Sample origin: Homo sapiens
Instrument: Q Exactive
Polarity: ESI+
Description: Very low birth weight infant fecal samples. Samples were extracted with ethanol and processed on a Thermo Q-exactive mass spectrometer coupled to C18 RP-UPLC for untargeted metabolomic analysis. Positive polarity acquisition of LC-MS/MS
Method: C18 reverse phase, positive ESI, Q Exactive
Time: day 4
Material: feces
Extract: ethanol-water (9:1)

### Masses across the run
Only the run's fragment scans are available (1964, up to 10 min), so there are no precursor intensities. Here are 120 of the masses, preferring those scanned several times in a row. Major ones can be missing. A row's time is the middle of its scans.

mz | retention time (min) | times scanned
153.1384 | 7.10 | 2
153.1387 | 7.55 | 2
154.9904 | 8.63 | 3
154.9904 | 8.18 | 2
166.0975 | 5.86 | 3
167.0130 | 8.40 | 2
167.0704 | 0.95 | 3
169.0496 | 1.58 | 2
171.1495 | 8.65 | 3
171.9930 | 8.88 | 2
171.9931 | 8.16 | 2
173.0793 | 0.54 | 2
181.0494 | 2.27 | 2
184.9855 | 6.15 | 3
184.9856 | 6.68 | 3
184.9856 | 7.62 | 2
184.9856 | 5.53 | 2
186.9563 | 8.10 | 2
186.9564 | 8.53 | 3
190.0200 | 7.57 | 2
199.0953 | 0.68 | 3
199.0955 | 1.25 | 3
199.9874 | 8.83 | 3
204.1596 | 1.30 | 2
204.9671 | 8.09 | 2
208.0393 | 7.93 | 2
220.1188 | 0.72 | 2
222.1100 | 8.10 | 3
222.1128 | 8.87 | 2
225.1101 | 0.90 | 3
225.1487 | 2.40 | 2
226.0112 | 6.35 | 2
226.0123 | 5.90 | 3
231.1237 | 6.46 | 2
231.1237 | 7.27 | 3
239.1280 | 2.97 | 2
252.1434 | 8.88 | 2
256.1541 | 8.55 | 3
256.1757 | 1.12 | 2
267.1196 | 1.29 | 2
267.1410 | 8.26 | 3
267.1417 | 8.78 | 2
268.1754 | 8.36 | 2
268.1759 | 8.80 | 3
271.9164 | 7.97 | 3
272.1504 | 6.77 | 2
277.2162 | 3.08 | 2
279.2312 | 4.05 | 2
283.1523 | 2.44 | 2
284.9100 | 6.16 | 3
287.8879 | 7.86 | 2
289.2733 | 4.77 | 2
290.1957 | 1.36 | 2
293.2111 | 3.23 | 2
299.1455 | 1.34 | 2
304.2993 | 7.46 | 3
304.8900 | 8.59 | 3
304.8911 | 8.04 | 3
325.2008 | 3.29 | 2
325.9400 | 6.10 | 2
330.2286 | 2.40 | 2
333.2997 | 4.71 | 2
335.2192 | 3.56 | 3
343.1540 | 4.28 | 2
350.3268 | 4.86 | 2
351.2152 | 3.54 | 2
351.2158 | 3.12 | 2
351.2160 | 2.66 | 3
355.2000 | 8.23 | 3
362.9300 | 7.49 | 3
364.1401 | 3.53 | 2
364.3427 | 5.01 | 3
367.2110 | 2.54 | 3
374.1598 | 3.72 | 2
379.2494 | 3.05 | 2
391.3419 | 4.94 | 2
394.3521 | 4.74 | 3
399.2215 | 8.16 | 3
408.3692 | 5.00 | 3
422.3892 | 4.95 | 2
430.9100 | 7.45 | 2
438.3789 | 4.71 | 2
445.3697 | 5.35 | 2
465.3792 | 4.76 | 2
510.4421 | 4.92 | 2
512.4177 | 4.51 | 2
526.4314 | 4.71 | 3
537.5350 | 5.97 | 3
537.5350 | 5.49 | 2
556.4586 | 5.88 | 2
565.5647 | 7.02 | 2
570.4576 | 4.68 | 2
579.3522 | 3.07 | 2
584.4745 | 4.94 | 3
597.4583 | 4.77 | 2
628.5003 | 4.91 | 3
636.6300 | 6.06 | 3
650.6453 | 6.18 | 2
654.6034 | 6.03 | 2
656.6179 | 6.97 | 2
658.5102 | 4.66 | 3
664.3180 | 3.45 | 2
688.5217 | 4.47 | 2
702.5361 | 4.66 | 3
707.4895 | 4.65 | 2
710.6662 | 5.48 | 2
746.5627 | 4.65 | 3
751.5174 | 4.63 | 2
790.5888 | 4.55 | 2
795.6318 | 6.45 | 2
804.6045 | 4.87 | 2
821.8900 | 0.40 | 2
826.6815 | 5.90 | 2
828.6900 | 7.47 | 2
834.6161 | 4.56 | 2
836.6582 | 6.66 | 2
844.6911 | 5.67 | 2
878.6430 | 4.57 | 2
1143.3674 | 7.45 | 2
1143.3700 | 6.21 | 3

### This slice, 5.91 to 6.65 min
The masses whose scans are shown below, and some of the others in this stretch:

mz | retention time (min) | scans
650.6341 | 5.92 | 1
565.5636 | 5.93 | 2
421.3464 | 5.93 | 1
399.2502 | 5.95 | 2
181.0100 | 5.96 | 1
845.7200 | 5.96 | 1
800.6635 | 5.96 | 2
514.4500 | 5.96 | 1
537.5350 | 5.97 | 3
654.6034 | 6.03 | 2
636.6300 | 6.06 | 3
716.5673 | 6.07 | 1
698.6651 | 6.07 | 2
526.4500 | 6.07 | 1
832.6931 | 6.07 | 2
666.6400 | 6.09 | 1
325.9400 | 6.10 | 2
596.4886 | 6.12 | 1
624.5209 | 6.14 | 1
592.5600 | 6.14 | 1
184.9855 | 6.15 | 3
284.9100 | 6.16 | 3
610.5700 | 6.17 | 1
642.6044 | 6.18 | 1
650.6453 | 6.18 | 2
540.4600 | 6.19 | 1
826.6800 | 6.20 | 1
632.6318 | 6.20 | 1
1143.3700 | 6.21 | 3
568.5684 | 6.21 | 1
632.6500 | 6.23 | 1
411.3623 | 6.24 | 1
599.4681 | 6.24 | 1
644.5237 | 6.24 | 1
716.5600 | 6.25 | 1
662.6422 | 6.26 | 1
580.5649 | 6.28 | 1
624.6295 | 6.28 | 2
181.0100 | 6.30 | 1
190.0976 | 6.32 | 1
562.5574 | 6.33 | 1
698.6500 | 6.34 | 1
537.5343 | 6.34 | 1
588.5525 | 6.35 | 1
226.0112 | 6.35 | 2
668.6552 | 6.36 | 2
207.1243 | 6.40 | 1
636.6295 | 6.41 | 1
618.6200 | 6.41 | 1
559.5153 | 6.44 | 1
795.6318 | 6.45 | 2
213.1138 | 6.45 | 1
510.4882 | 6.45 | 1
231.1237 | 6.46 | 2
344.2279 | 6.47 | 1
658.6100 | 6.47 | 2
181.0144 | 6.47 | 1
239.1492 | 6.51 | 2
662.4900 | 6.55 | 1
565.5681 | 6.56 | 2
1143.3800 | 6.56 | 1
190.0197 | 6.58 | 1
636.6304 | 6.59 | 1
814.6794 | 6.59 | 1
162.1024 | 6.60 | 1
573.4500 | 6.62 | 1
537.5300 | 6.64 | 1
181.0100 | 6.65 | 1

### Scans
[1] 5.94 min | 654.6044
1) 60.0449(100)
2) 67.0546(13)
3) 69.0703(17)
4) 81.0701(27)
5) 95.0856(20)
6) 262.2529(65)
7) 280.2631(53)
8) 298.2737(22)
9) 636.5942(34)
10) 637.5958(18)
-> The ion is C40H80NO5+. (p = 1.00).
Annotated peaks: m/z 60.0449 C2H6NO+; m/z 67.0546 C5H7+; m/z 69.0703 C5H9+; m/z 81.0701 C6H9+; m/z 95.0856 C7H11+; m/z 262.2529 C18H32N+; m/z 280.2631 C18H34NO+; m/z 298.2737 C18H36NO2+; m/z 636.5942 C40H78NO4+ (H2O lost)

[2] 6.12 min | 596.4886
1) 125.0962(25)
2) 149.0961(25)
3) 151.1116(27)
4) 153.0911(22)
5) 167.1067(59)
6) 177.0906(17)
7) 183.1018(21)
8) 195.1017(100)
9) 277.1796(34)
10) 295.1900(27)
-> C35H66NO6+; most likely C35H62O6 as [M+NH4]+. No structure assigned. (p = 0.95).
Annotated peaks: m/z 125.0962 C8H13O+; m/z 149.0961 C10H13O+; m/z 151.1116 C10H15O+; m/z 153.0911 C9H13O2+; m/z 167.1067 C10H15O2+; m/z 177.0906 C11H13O2+; m/z 183.1018 C10H15O3+; m/z 195.1017 C11H15O3+; m/z 277.1796 C17H25O3+; m/z 295.1900 C17H27O4+

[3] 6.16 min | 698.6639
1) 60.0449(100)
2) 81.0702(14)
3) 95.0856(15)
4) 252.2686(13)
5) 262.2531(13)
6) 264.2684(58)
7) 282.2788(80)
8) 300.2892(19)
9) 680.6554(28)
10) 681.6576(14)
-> The ion is C43H88NO5+. (p = 1.00). Class: Sphingolipids.
Annotated peaks: m/z 60.0449 C2H6NO+; m/z 81.0702 C6H9+; m/z 95.0856 C7H11+; m/z 252.2686 C17H34N+; m/z 262.2531 C18H32N+; m/z 264.2684 C18H34N+; m/z 282.2788 C18H36NO+; m/z 300.2892 C18H38NO2+; m/z 680.6554 C43H86NO4+ (H2O lost)

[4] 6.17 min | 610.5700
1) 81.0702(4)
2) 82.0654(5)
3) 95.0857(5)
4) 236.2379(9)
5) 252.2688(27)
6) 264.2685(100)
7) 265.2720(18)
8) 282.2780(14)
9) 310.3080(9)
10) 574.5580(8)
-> Low-mass fragments fit 95.0857 C7H11+, 82.0654 C5H8N+.

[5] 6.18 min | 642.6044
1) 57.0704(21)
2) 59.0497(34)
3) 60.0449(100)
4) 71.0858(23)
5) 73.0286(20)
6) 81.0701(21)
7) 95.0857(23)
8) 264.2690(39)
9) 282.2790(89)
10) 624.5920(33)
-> The ion is C39H80NO5+. (p = 0.99). Class: Sphingolipids.
Annotated peaks: m/z 57.0704 C4H9+; m/z 59.0497 C3H7O+; m/z 60.0449 C2H6NO+; m/z 71.0858 C5H11+; m/z 73.0286 C3H5O2+; m/z 81.0701 C6H9+; m/z 95.0857 C7H11+; m/z 264.2690 C18H34N+; m/z 282.2790 C18H36NO+; m/z 624.5920 C39H78NO4+ (H2O lost)

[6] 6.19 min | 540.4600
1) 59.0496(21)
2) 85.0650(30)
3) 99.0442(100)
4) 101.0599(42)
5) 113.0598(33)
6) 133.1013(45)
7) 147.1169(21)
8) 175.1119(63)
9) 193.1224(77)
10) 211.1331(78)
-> Ion formula probably C32H62NO5+. (p = 0.58).
Annotated peaks: m/z 59.0496 C3H7O+; m/z 85.0650 C5H9O+; m/z 99.0442 C5H7O2+; m/z 101.0599 C5H9O2+; m/z 113.0598 C6H9O2+; m/z 133.1013 C10H13+; m/z 147.1169 C11H15+; m/z 175.1119 C12H15O+; m/z 193.1224 C12H17O2+; m/z 211.1331 C12H19O3+

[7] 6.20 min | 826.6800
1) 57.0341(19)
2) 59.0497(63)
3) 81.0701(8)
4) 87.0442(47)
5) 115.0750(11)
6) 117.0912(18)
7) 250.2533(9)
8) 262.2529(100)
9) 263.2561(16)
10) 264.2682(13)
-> C48H92NO9+; most likely C48H91NO9 as [M+H]+. No structure assigned. (p = 0.91). Class: Sphingolipids.
Annotated peaks: m/z 57.0341 C3H5O+; m/z 59.0497 C3H7O+; m/z 81.0701 C6H9+; m/z 87.0442 C4H7O2+; m/z 115.0750 C6H11O2+; m/z 117.0912 C6H13O2+; m/z 250.2533 C17H32N+; m/z 262.2529 C18H32N+; m/z 264.2682 C18H34N+

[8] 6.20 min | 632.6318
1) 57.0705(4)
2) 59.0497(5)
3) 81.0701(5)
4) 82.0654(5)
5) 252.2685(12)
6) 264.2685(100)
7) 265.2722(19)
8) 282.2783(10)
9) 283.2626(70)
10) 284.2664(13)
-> Level 3: Cer 18:1;O2/24:0 | C42H83NO3 | [M+H-H2O]+.
Annotated peaks: m/z 59.0497 C3H7O+; m/z 81.0701 C6H9+; m/z 82.0654 C5H8N+; m/z 252.2685 C17H34N+; m/z 264.2685 C18H34N+; m/z 282.2783 C18H36NO+; m/z 283.2626 C18H35O2+

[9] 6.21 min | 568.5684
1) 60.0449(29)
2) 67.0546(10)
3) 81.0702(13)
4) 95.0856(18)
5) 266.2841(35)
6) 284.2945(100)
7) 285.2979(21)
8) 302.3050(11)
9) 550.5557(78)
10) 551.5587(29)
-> Tentative: Cer 36:0;O2 (C36H73NO3, [M+H]+). Only the total of carbons and double bonds is known. Belongs to ceramide.
Annotated peaks: m/z 95.0856 C7H11+; m/z 266.2841 C18H36N+; m/z 284.2945 C18H38NO+; m/z 302.3050 C18H40NO2+; m/z 550.5557 C36H72NO2+ (H2O lost)

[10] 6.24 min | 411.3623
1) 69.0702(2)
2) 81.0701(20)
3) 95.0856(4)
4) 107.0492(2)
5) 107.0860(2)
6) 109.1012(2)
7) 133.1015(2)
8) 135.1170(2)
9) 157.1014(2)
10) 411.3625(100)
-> The ion is C29H47O+. (p = 0.99).
Annotated peaks: m/z 69.0702 C5H9+; m/z 81.0701 C6H9+; m/z 95.0856 C7H11+; m/z 107.0492 C7H7O+; m/z 107.0860 C8H11+; m/z 109.1012 C8H13+; m/z 133.1015 C10H13+; m/z 135.1170 C10H15+; m/z 157.1014 C12H13+; m/z 411.3625 C29H47O+ (precursor)

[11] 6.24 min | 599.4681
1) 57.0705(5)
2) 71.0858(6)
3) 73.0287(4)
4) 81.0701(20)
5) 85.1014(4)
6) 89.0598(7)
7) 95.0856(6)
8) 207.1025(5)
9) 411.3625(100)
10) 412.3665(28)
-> C38H63O5+; most likely C38H62O5 as [M+H]+. No structure assigned. (p = 0.78). Class: Steroids and steroid derivatives.
Structure candidates for C38H62O5 [M+H]+, most likely first: CCC(CCC(C)C1CCC2C3C(=O)C=C4CC(OC(=O)CCCCCCCC(=O)O)CCC4(C)C3CCC12C)C(C)C (in silico), p=13%; CCCCCCCCCCCCC=CC12C(=O)OC3(C)OC4(C)OC(=O)C(=CC1CCCCCCCCCCCC)C4C32, p=6%; not listed, p=81%
Annotated peaks: m/z 57.0705 C4H9+; m/z 71.0858 C5H11+; m/z 81.0701 C6H9+; m/z 85.1014 C6H13+; m/z 95.0856 C7H11+; m/z 207.1025 C12H15O3+; m/z 411.3625 C29H47O+

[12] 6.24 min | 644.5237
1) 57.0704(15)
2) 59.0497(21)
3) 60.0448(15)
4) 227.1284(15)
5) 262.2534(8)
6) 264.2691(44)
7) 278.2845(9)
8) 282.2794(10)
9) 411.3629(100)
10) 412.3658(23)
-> Ion formula probably C38H71NNaO5+. Another ion of the same compound would help confirm this.

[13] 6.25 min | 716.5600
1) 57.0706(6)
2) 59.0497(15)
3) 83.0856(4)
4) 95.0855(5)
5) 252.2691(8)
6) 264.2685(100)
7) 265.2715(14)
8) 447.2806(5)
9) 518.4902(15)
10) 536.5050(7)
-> Low-mass fragments fit 95.0855 C7H11+, 59.0497 C3H7O+, 57.0706 C4H9+.

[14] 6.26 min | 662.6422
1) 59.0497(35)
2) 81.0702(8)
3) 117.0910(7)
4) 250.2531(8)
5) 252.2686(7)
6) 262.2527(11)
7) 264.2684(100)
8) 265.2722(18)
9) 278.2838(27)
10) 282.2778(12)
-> Level 3: Cer 18:1;O2/25:1 | C43H83NO3 | [M+H]+. Double-bond positions are not determined.
Annotated peaks: m/z 59.0497 C3H7O+; m/z 81.0702 C6H9+; m/z 117.0910 C6H13O2+; m/z 250.2531 C17H32N+; m/z 252.2686 C17H34N+; m/z 262.2527 C18H32N+; m/z 264.2684 C18H34N+; m/z 278.2838 C19H36N+; m/z 282.2778 C18H36NO+

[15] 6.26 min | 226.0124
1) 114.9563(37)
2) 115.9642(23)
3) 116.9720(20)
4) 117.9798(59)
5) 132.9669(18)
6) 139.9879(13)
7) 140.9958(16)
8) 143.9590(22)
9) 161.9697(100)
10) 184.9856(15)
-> Likely inorganic or metal-containing ion. (p = 0.80)

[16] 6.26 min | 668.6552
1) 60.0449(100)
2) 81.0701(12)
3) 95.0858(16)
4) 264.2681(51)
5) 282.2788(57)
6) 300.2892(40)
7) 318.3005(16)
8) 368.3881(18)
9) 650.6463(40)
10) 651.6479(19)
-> Likely the lipid Cer 42:0;O3 (C42H85NO4, [M+H]+). (p = 0.72).
Annotated peaks: m/z 60.0449 C2H6NO+; m/z 81.0701 C6H9+; m/z 95.0858 C7H11+; m/z 264.2681 C18H34N+; m/z 282.2788 C18H36NO+; m/z 300.2892 C18H38NO2+; m/z 318.3005 C18H40NO3+; m/z 368.3881 C24H50NO+; m/z 650.6463 C42H84NO3+ (H2O lost)

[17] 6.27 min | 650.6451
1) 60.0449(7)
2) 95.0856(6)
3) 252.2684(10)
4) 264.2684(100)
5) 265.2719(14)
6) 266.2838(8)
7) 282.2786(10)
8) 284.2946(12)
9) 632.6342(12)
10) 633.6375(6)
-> Level 3: Cer 18:1;O2/24:0 | C42H83NO3 | [M+H]+.
Annotated peaks: m/z 60.0449 C2H6NO+; m/z 95.0856 C7H11+; m/z 252.2684 C17H34N+; m/z 264.2684 C18H34N+; m/z 266.2838 C18H36N+; m/z 282.2786 C18H36NO+; m/z 284.2946 C18H38NO+; m/z 632.6342 C42H82NO2+ (H2O lost)

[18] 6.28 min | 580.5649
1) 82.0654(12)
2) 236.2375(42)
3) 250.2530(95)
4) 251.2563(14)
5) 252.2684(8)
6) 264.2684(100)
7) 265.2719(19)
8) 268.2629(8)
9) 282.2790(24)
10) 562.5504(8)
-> Cer 37:1;O2, C37H73NO3, [M+H]+; ceramide by its class-specific fragments. Sum composition; the individual chains are not resolved.
Annotated peaks: m/z 82.0654 C5H8N+; m/z 236.2375 C16H30N+; m/z 250.2530 C17H32N+; m/z 252.2684 C17H34N+; m/z 264.2684 C18H34N+; m/z 268.2629 C17H34NO+; m/z 282.2790 C18H36NO+

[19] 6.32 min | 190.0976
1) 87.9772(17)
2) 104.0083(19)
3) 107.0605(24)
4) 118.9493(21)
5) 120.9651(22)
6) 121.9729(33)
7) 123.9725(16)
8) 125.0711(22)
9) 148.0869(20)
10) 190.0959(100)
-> Neutral losses: C2H2O to 148.0869. Low-mass fragments fit 148.0869 C8H10N3+, 107.0605 C6H7N2+.

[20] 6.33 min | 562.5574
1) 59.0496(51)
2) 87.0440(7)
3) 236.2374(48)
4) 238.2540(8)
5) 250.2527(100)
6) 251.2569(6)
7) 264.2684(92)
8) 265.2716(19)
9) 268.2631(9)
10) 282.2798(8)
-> Level 3: Cer 37:1;O2 | C37H73NO3 | [M+H-H2O]+.
Annotated peaks: m/z 59.0496 C3H7O+; m/z 87.0440 C4H7O2+; m/z 236.2374 C16H30N+; m/z 238.2540 C16H32N+; m/z 250.2527 C17H32N+; m/z 264.2684 C18H34N+; m/z 268.2631 C17H34NO+; m/z 282.2798 C18H36NO+

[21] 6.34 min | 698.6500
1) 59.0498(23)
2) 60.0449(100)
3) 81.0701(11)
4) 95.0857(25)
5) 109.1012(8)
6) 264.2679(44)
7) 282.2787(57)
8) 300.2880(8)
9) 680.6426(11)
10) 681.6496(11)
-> Neutral losses: H2O to 680.6426. Low-mass fragments fit 109.1012 C8H13+, 95.0857 C7H11+, 81.0701 C6H9+, 60.0449 C2H6NO+, 59.0498 C3H7O+.

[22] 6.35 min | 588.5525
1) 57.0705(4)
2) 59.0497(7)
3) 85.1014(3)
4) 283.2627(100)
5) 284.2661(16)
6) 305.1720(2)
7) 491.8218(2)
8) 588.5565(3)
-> Tentatively 2-[2-(2-tridecoxyethoxy)ethoxy]ethyl hexadecanoate, CCCCCCCCCCCCCCCC(=O)OCCOCCOCCOCCCCCCCCCCCCC or a related isomer (C35H70O5, [M+NH4]+). (p = 0.50).
Annotated peaks: m/z 59.0497 C3H7O+; m/z 283.2627 C18H35O2+; m/z 588.5565 C35H74NO5+ (precursor)

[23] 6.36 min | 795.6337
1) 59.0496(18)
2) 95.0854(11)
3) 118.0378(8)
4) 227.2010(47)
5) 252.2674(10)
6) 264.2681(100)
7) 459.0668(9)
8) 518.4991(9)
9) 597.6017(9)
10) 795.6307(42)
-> Ion formula probably C45H88NaO9+. Another ion of the same compound would help confirm this.

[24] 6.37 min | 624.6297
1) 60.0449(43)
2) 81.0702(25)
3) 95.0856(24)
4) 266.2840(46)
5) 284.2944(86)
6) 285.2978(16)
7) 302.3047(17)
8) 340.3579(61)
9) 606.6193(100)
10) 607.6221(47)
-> Tentative: Cer 40:0;O2 (C40H81NO3, [M+H]+).
Annotated peaks: m/z 95.0856 C7H11+; m/z 266.2840 C18H36N+; m/z 284.2944 C18H38NO+; m/z 302.3047 C18H40NO2+; m/z 340.3579 C22H46NO+; m/z 606.6193 C40H80NO2+ (H2O lost)

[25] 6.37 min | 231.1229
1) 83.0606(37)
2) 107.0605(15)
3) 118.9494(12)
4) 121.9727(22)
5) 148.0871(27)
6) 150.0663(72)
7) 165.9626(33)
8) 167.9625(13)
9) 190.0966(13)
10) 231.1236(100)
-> C12H15N4O+; most likely C12H14N4O as [M+H]+. No structure assigned. This scan alone may not settle the call. (p = 0.83).
Annotated peaks: m/z 83.0606 C4H7N2+; m/z 107.0605 C6H7N2+; m/z 148.0871 C8H10N3+ (C4H5NO lost); m/z 150.0663 C7H8N3O+ (C5H7N lost); m/z 190.0966 C10H12N3O+ (C2H3N lost); m/z 231.1236 C12H15N4O+ (precursor)

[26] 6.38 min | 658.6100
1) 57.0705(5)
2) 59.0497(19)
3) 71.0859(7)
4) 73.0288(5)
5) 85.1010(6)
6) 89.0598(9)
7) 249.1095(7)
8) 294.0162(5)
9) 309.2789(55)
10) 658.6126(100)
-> Likely the lipid Cer 41:1;O2 (C41H81NO3, [M+Na]+). Another ion of the same compound would help confirm this. (p = 0.71).
Annotated peaks: m/z 57.0705 C4H9+; m/z 59.0497 C3H7O+; m/z 71.0859 C5H11+; m/z 73.0288 C3H5O2+; m/z 85.1010 C6H13+; m/z 309.2789 C20H37O2+; m/z 658.6126 C41H81NNaO3+ (precursor)

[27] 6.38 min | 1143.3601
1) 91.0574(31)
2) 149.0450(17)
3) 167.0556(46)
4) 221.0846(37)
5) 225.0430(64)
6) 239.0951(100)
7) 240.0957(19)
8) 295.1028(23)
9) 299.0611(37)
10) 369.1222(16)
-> Likely siloxane background ion. (p = 0.95)

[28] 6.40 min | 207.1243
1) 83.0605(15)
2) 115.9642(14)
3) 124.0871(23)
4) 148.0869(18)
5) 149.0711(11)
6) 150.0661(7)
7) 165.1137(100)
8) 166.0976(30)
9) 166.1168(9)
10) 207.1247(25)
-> The ion is C10H15N4O+. (p = 1.00).
Annotated peaks: m/z 83.0605 C4H7N2+; m/z 124.0871 C6H10N3+ (C4H5NO lost); m/z 148.0869 C8H10N3+ (C2H5NO lost); m/z 149.0711 C8H9N2O+ (C2H6N2 lost); m/z 150.0661 C7H8N3O+ (C3H7N lost); m/z 165.1137 C8H13N4+ (C2H2O lost); m/z 166.0976 C8H12N3O+ (C2H3N lost); m/z 207.1247 C10H15N4O+ (precursor)

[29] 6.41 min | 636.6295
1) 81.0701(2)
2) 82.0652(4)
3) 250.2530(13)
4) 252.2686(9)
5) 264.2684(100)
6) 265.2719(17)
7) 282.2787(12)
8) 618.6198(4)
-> Appears at about the same time as scan 26, and the two masses fit one molecule, C41H81NO3, as [M+Na]+ there and [M+H]+ here. Lipid: Cer 18:1;O2/23:0 (C41H81NO3, [M+H]+).
Annotated peaks: m/z 82.0652 C5H8N+; m/z 250.2530 C17H32N+; m/z 252.2686 C17H34N+; m/z 264.2684 C18H34N+; m/z 282.2787 C18H36NO+

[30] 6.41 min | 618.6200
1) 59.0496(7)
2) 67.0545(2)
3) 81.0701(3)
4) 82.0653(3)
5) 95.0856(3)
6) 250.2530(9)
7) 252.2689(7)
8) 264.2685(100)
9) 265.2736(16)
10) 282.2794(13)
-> Cer 18:1;O2/23:0, C41H81NO3, [M+H-H2O]+; ceramide by its class-specific fragments. Double-bond positions are not determined.
Annotated peaks: m/z 59.0496 C3H7O+; m/z 250.2530 C17H32N+; m/z 252.2689 C17H34N+; m/z 264.2685 C18H34N+; m/z 282.2794 C18H36NO+

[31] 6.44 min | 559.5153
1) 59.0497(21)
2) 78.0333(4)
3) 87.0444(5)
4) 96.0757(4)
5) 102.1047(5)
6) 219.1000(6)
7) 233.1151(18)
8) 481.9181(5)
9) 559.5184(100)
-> Tentatively N-[2-(hexadecanoylamino)ethyl]hexadecanamide, CCCCCCCCCCCCCCCC(=O)NCCNC(=O)CCCCCCCCCCCCCCC or a related isomer (C34H68N2O2, [M+Na]+). Another ion of the same compound would help confirm this. (p = 0.58).
Annotated peaks: m/z 59.0497 C3H7O+; m/z 78.0333 C5H4N+; m/z 87.0444 C4H7O2+; m/z 559.5184 C34H68N2NaO2+ (precursor)

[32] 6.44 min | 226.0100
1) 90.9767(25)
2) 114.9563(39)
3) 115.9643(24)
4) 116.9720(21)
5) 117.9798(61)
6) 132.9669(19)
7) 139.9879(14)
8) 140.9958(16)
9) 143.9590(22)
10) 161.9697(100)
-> Likely inorganic or metal-containing ion. (p = 0.80)

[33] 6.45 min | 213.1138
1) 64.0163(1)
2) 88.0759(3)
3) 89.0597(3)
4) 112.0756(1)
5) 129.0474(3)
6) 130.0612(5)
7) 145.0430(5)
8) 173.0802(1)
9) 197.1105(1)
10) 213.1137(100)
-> Ion formula probably C12H13N4+. Another ion of the same compound would help confirm this.

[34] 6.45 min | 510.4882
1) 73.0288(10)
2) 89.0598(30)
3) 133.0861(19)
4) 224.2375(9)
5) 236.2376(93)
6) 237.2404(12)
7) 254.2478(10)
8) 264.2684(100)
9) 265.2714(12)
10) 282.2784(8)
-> Level 3: Cer 32:1;O2 | C32H63NO3 | [M+H]+.
Annotated peaks: m/z 73.0288 C3H5O2+; m/z 224.2375 C15H30N+; m/z 236.2376 C16H30N+; m/z 254.2478 C16H32NO+; m/z 264.2684 C18H34N+; m/z 282.2784 C18H36NO+

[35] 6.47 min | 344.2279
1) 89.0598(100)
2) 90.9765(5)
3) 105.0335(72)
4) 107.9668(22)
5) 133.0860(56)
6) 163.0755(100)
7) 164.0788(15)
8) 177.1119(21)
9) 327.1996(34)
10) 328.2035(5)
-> [M+NH4]+ of C14H30O8, probably heptaethylene glycol, OCCOCCOCCOCCOCCOCCOCCO. (p = 0.88). Class: Organooxygen compounds.
Structure candidates for C14H30O8 [M+NH4]+, most likely first: heptaethylene glycol, OCCOCCOCCOCCOCCOCCOCCO, p=88%; not listed, p=12%
Annotated peaks: m/z 89.0598 C4H9O2+; m/z 105.0335 C7H5O+; m/z 133.0860 C6H13O3+; m/z 163.0755 C10H11O2+; m/z 177.1119 C8H17O4+

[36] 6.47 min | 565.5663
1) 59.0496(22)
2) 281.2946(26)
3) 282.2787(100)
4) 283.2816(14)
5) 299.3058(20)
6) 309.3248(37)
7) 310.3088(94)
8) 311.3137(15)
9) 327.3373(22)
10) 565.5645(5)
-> [M+H]+ of C36H72N2O2; probably N-[2-(hexadecanoylamino)ethyl]octadecanamide, CCCCCCCCCCCCCCCCCC(=O)NCCNC(=O)CCCCCCCCCCCCCCC or a near isomer. This scan alone may not settle the call. (p = 0.70).
Annotated peaks: m/z 59.0496 C3H7O+; m/z 281.2946 C18H37N2+; m/z 282.2787 C18H36NO+; m/z 299.3058 C18H39N2O+; m/z 327.3373 C20H43N2O+; m/z 565.5645 C36H73N2O2+ (precursor)

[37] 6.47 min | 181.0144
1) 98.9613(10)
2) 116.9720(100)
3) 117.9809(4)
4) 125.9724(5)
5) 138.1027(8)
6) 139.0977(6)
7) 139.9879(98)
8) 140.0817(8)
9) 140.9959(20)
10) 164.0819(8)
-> Reads as nickel adduct ion (NiC6H9N3+). (p = 0.54)

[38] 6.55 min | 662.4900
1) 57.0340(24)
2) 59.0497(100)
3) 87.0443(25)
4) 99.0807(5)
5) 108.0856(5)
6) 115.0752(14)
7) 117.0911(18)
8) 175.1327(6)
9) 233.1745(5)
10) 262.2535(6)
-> Candidate ion formulas, none certain: C39H69NO5P+ 0.28. Low-mass fragments fit 99.0807 C6H11O+, 87.0443 C4H7O2+, 59.0497 C3H7O+, 57.0340 C3H5O+.

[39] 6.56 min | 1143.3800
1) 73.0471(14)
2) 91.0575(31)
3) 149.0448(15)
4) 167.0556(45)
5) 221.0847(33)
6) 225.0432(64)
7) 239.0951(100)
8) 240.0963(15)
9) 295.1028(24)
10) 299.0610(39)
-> Likely siloxane background ion. (p = 0.95)

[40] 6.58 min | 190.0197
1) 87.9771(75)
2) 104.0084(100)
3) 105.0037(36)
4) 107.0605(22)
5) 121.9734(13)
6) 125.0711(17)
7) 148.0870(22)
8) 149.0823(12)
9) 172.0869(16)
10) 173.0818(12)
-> Unassigned.

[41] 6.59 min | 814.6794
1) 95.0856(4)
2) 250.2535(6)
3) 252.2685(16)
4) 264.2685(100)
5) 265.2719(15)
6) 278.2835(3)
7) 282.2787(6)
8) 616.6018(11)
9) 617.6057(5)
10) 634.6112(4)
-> Lipid HexCer 41:1;O3 (C47H91NO9, [M+H]+); chains and positions are not fixed. (p = 0.95).
Annotated peaks: m/z 250.2535 C17H32N+; m/z 252.2685 C17H34N+; m/z 264.2685 C18H34N+; m/z 282.2787 C18H36NO+; m/z 616.6018 C41H78NO2+; m/z 634.6112 C41H80NO3+

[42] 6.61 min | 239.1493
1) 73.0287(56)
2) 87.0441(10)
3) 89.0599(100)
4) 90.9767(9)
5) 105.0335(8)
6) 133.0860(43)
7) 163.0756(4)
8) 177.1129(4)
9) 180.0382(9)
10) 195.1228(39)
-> [M+H]+ of C10H22O6, probably pentaethylene glycol, OCCOCCOCCOCCOCCO. (p = 0.86).
Structure candidates for C10H22O6 [M+H]+, most likely first: pentaethylene glycol, OCCOCCOCCOCCOCCO, p=86%; not listed, p=14%
Annotated peaks: m/z 73.0287 C3H5O2+; m/z 87.0441 C4H7O2+; m/z 89.0599 C4H9O2+; m/z 105.0335 C7H5O+; m/z 133.0860 C6H13O3+; m/z 195.1228 C8H19O5+ (C2H4O lost)

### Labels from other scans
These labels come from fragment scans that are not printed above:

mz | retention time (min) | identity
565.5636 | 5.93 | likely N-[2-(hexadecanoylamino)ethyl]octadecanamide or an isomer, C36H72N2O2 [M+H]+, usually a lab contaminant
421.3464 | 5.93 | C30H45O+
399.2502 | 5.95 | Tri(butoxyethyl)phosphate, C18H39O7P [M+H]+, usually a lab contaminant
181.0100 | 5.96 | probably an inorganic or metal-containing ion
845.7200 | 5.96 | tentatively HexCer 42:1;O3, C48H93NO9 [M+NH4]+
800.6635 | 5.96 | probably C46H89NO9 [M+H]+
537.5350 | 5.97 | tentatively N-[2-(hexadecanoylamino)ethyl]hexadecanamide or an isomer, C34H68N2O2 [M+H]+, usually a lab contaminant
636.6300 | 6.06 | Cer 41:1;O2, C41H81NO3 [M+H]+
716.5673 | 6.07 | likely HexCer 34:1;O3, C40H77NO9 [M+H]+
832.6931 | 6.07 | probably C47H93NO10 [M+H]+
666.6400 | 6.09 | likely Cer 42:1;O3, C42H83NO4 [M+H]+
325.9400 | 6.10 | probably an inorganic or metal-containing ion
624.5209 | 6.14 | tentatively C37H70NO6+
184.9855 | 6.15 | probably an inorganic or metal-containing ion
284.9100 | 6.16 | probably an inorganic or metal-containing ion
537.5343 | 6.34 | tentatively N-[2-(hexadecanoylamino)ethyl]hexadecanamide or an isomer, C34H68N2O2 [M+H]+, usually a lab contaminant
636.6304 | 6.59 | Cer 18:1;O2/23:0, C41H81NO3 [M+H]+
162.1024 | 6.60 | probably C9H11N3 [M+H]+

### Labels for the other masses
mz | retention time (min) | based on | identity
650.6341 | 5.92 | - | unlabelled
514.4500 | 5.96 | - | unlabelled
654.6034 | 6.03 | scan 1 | C40H80NO5+
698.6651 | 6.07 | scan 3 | C43H88NO5+
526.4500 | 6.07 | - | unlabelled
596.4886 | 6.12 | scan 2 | probably C35H62O6 [M+NH4]+
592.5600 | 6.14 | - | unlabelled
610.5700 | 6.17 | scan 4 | unlabelled
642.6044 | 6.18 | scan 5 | C39H80NO5+
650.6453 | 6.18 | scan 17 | Cer 18:1;O2/24:0, C42H83NO3 [M+H]+
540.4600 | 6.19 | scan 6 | tentatively C32H62NO5+
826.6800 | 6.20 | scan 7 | probably C48H91NO9 [M+H]+
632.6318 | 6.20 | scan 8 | Cer 18:1;O2/24:0, C42H83NO3 [M+H-H2O]+
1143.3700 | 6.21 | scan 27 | probably a siloxane background ion
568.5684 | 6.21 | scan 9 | tentatively Cer 36:0;O2 or an isomer, C36H73NO3 [M+H]+
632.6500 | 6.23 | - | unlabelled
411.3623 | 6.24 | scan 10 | C29H47O+
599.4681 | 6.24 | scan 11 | probably C38H62O5 [M+H]+
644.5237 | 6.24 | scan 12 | tentatively C38H71NNaO5+
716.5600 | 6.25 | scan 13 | unlabelled
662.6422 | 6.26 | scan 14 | Cer 18:1;O2/25:1, C43H83NO3 [M+H]+
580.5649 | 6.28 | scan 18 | Cer 37:1;O2, C37H73NO3 [M+H]+
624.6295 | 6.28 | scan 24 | tentatively Cer 40:0;O2 or an isomer, C40H81NO3 [M+H]+
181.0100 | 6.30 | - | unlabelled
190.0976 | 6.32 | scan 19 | unlabelled
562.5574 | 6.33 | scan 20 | Cer 37:1;O2, C37H73NO3 [M+H-H2O]+
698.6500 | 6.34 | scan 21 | unlabelled
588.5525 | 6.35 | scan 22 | tentatively 2-[2-(2-tridecoxyethoxy)ethoxy]ethyl hexadecanoate or an isomer, C35H70O5 [M+NH4]+, usually a lab contaminant
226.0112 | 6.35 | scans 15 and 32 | probably an inorganic or metal-containing ion
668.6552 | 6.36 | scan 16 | likely Cer 42:0;O3, C42H85NO4 [M+H]+
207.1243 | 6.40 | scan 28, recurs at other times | C10H15N4O+ (perhaps background, or a peak's tail)
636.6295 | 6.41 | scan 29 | Cer 18:1;O2/23:0, C41H81NO3 [M+H]+
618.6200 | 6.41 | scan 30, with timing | probably [M+H-H2O]+ of the molecule that gives 636.6295 (Cer 18:1;O2/23:0)
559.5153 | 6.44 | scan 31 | tentatively N-[2-(hexadecanoylamino)ethyl]hexadecanamide or an isomer, C34H68N2O2 [M+Na]+, usually a lab contaminant
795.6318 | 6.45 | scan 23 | tentatively C45H88NaO9+
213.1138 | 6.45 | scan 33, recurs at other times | tentatively C12H13N4+ (perhaps background, or a peak's tail)
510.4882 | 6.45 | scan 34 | Cer 32:1;O2, C32H63NO3 [M+H]+
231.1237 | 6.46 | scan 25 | probably C12H14N4O [M+H]+
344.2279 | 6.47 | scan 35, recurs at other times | likely heptaethylene glycol, C14H30O8 [M+NH4]+, usually a lab contaminant (perhaps background, or a peak's tail)
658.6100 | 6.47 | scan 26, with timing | probably [M+Na]+ of the molecule that gives 636.6295 (Cer 18:1;O2/23:0)
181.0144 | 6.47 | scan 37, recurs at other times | probably a nickel adduct ion (perhaps background, or a peak's tail)
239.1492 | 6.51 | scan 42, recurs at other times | likely pentaethylene glycol, C10H22O6 [M+H]+, usually a lab contaminant (perhaps background, or a peak's tail)
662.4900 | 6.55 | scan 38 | unlabelled
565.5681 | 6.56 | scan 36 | likely N-[2-(hexadecanoylamino)ethyl]octadecanamide or an isomer, C36H72N2O2 [M+H]+, usually a lab contaminant
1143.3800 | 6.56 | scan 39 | probably a siloxane background ion
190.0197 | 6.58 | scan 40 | unlabelled
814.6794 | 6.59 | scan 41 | HexCer 41:1;O3, C47H91NO9 [M+H]+
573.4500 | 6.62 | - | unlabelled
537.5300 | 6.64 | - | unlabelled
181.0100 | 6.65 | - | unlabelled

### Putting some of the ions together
- At 6.41 min, 3 masses probably come from one molecule, Cer 18:1;O2/23:0 (C41H81NO3): 636.6295 [M+H]+, 658.6100 [M+Na]+ and 618.6200 [M+H-H2O]+.